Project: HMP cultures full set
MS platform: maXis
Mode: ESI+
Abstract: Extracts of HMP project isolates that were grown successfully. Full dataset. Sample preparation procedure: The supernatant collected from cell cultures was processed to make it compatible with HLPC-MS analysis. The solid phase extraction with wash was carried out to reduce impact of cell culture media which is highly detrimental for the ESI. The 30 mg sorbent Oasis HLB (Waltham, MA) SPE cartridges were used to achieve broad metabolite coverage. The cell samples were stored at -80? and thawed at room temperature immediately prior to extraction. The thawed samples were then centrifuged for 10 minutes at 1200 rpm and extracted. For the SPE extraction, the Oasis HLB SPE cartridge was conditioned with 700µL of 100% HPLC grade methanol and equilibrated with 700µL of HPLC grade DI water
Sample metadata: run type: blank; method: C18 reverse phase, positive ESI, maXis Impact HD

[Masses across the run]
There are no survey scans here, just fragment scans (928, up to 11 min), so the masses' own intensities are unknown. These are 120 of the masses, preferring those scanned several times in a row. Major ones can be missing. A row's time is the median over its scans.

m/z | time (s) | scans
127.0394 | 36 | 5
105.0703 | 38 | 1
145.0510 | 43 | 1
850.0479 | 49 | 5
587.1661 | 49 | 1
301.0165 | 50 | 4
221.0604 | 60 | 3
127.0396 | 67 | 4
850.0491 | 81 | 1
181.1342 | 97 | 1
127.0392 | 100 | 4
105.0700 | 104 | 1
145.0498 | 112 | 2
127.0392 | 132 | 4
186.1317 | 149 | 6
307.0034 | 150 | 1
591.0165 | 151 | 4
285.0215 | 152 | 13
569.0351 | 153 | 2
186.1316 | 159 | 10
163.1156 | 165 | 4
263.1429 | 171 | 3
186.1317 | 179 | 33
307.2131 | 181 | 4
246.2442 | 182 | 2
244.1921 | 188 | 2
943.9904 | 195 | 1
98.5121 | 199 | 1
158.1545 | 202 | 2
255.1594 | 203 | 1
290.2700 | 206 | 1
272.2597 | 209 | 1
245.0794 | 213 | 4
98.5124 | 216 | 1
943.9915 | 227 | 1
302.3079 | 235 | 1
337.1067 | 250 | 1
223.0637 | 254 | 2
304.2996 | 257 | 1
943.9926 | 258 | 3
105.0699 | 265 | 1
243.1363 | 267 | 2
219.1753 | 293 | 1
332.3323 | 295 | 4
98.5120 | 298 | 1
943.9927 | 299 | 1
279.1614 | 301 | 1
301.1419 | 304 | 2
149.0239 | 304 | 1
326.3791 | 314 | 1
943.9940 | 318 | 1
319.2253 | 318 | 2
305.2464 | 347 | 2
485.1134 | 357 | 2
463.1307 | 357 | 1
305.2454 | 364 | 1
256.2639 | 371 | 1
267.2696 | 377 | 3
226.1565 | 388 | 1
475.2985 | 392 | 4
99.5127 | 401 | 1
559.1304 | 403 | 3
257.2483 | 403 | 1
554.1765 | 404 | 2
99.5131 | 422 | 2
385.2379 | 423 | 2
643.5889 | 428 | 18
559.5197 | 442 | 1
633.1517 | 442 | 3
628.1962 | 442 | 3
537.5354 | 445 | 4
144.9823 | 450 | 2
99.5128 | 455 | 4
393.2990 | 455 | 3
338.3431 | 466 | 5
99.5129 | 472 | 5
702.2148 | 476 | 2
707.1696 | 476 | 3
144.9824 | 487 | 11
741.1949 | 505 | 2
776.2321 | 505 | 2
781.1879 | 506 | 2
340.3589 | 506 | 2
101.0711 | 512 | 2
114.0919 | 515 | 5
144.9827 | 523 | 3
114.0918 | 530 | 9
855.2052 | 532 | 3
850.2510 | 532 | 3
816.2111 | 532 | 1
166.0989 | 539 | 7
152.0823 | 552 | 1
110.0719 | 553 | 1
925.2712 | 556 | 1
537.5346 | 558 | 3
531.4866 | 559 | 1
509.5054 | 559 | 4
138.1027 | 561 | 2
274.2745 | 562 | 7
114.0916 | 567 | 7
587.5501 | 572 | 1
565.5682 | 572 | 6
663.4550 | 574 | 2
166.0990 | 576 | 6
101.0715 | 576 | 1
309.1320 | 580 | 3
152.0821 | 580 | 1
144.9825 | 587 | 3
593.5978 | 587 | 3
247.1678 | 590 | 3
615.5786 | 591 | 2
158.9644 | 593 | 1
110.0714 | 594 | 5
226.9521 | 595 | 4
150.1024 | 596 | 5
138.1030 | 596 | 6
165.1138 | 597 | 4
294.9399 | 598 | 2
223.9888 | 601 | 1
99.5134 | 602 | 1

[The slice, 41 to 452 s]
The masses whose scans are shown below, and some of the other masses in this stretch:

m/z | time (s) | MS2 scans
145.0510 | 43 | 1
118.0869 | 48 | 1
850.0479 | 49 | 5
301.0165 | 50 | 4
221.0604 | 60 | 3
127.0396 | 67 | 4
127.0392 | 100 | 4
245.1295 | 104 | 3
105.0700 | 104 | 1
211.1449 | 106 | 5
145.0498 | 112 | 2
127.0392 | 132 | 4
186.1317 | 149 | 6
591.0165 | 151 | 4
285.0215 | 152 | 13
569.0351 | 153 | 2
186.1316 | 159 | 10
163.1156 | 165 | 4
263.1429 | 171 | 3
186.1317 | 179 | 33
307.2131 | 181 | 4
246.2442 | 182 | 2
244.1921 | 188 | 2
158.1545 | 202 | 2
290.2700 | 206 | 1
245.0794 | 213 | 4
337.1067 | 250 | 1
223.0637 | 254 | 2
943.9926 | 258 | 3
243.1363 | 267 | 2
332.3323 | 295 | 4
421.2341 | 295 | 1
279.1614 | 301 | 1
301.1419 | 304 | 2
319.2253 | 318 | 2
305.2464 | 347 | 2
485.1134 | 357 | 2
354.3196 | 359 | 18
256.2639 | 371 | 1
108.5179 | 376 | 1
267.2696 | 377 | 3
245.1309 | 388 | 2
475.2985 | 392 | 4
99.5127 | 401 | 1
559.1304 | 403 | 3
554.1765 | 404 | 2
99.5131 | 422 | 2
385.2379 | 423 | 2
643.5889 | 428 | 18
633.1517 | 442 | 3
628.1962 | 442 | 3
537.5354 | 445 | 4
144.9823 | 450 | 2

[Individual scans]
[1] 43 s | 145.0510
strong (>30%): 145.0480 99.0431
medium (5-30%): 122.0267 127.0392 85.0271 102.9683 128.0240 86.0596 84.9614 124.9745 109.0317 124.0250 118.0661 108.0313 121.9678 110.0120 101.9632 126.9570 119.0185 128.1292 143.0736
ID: Losses from the precursor: NH3 to 128.0240, H2O to 127.0392. By mass alone: 127.0392 C6H7O3+. No confident formula. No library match.

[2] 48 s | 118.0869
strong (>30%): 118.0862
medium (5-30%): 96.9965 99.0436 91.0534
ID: Ion formula probably C5H12NO2+. A better scan would help confirm this.

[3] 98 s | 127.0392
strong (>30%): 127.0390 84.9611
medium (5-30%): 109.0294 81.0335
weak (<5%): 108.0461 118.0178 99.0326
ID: Ion formula probably C6H7O3+. A better scan would help confirm this.

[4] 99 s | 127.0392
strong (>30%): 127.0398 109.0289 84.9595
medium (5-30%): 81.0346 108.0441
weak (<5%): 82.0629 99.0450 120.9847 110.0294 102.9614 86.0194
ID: Ion formula C6H7O3+; adduct and structure open. A better scan would help confirm this.

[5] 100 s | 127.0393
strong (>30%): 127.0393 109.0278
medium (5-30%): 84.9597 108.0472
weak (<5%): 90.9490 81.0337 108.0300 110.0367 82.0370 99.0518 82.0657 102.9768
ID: Ion formula C6H7O3+; adduct and structure open. A better scan would help confirm this.
Annotated peaks:
  127.0393 C6H7O3+ precursor
  109.0278 C6H5O2+ loss of H2O
  81.0337 C5H5O+ loss of CH2O2

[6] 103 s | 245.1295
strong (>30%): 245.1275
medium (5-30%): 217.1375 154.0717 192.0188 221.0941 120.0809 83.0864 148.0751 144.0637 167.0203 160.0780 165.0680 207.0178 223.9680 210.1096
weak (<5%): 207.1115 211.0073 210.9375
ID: Ion formula probably C14H17N2O2+. A better scan would help confirm this.

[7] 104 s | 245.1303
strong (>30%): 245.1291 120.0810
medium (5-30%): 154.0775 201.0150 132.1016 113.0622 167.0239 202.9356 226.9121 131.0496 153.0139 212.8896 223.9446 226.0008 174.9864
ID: Ion formula C14H17N2O2+; adduct and structure open. A better scan would help confirm this.

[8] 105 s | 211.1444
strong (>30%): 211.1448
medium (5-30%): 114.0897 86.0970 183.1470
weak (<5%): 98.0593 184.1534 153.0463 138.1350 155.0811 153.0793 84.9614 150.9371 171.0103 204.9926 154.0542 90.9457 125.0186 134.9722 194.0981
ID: Ion formula C11H19N2O2+; adduct and structure open. A better scan would help confirm this.

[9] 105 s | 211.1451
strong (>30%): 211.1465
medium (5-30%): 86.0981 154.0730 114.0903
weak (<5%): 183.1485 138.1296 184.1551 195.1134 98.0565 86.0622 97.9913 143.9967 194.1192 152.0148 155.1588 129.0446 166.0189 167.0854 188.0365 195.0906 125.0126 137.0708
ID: Losses from the precursor: NH3 to 194.1192. No confident formula. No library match.

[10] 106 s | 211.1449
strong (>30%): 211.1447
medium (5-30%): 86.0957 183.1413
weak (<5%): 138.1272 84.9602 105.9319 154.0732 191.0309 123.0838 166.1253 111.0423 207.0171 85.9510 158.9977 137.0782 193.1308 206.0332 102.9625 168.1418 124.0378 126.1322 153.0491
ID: C11H19N2O2+; most likely C11H18N2O2 as [M+H]+. No structure assigned.

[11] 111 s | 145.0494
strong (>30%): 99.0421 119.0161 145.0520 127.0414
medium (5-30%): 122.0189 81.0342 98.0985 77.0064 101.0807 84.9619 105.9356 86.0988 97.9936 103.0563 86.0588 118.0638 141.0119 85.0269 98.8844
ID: Ion formula C6H9O4+; adduct and structure open.

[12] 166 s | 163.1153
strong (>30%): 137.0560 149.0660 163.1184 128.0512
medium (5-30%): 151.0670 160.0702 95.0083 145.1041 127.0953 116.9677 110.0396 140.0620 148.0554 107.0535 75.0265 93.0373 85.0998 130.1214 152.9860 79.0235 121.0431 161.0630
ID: Ion formula probably C8H19OS+. The call may need more than this one scan. Much of the strong signal is not assigned to this ion.

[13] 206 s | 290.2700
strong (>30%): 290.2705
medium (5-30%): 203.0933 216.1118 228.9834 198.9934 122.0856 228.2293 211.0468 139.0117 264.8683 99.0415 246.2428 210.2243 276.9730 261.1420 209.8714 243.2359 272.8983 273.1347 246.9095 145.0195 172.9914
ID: Ion formula probably C16H36NO3+. A better scan would help confirm this.

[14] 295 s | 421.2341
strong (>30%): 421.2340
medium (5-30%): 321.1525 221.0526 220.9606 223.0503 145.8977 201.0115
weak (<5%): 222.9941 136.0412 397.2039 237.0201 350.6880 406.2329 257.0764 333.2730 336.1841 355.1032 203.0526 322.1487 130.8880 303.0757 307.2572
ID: Ion formula probably C18H39NaO7P+.

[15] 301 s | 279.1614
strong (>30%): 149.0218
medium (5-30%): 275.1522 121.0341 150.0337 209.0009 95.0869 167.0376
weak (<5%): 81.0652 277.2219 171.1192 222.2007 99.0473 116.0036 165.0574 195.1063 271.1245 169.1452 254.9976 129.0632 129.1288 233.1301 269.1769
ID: C16H23O4+; most likely C16H22O4 as [M+H]+. No structure assigned. Class: Benzene and substituted derivatives. A better scan would help confirm this.
Annotated peaks:
  149.0218 C8H5O3+ loss of C8H18O

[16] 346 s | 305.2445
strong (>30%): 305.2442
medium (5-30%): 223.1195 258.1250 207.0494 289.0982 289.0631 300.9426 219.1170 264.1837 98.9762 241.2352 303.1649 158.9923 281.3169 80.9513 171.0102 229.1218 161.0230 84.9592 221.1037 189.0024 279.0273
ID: Ion formula probably C18H34NaO2+. Another ion of the same compound would help confirm this.

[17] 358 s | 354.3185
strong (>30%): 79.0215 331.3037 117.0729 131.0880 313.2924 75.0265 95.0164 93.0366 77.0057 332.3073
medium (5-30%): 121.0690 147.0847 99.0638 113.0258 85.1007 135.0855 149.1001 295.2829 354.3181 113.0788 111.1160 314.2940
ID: By mass alone: 111.1160 C8H15+, 85.1007 C6H13+. No confident formula. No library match.

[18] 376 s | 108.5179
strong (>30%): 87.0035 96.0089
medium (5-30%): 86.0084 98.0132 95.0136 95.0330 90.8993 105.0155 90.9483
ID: No confident formula. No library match.

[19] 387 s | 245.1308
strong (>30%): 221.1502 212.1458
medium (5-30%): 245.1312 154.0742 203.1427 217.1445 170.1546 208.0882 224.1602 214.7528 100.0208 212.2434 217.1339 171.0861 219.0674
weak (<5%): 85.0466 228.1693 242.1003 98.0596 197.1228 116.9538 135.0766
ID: By mass alone: 170.1546 C10H20NO+. No confident formula. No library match.

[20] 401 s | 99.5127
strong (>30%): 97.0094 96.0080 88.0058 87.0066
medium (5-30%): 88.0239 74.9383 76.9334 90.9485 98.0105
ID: No confident formula. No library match.

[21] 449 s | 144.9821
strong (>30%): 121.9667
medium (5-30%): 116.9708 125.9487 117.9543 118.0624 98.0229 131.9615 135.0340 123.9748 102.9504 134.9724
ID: Reads as inorganic or metal-containing ion.

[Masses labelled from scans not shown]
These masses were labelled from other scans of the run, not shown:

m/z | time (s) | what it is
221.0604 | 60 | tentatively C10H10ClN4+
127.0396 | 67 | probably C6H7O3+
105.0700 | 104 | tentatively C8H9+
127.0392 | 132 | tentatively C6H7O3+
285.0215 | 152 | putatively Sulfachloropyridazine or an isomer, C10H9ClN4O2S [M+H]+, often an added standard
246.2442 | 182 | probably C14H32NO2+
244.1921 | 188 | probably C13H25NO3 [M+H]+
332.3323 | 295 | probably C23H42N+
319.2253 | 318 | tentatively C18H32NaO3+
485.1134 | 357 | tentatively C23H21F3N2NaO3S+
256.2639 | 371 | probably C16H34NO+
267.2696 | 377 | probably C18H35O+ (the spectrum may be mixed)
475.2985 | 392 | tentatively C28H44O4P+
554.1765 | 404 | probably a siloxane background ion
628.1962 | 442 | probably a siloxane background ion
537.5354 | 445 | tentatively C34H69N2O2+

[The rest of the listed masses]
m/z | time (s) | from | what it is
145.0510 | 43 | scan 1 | not assigned
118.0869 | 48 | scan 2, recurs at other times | tentatively C5H12NO2+ (perhaps background, or a peak's tail)
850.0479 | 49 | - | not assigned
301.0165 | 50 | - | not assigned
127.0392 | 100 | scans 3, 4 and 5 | tentatively C6H7O3+
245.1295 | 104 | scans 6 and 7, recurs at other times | tentatively C14H17N2O2+ (perhaps background, or a peak's tail)
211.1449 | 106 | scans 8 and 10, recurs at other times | probably C11H18N2O2 [M+H]+ (perhaps background, or a peak's tail)
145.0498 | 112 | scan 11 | probably C6H9O4+
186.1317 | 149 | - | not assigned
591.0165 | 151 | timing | probably [2M+Na]+ of the molecule that gives 285.0215 (putatively Sulfachloropyridazine or an isomer), often an added standard
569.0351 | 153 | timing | probably [2M+H]+ of the molecule that gives 285.0215 (putatively Sulfachloropyridazine or an isomer), often an added standard
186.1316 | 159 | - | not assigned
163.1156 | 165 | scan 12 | tentatively C8H19OS+ (the spectrum may be mixed)
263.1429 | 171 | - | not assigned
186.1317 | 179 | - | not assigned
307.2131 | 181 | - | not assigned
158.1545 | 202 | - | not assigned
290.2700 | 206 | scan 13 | tentatively C16H36NO3+
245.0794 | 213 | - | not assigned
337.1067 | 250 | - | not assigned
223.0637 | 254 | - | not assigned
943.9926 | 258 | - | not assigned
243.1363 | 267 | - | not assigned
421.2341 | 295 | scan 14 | tentatively C18H39NaO7P+
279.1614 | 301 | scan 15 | probably C16H22O4 [M+H]+
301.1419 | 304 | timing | probably [M+Na]+ of the molecule that gives 279.1614 (C16H22O4)
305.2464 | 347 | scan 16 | tentatively C18H34NaO2+
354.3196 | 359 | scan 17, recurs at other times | not assigned (perhaps background, or a peak's tail)
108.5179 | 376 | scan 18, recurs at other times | not assigned (perhaps background, or a peak's tail)
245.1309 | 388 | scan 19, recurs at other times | not assigned (perhaps background, or a peak's tail)
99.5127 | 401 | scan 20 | not assigned
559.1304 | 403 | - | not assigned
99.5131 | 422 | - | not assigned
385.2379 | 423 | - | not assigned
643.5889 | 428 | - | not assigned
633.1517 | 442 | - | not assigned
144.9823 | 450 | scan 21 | probably an inorganic or metal-containing ion

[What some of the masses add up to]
- At 152 s, 3 masses probably come from one molecule, putatively Sulfachloropyridazine or an isomer (C10H9ClN4O2S), often an added standard: 285.0215 [M+H]+, 569.0351 [2M+H]+ and 591.0165 [2M+Na]+.
- At 301 s, 2 masses probably come from one molecule, C16H22O4: 279.1614 [M+H]+ and 301.1419 [M+Na]+.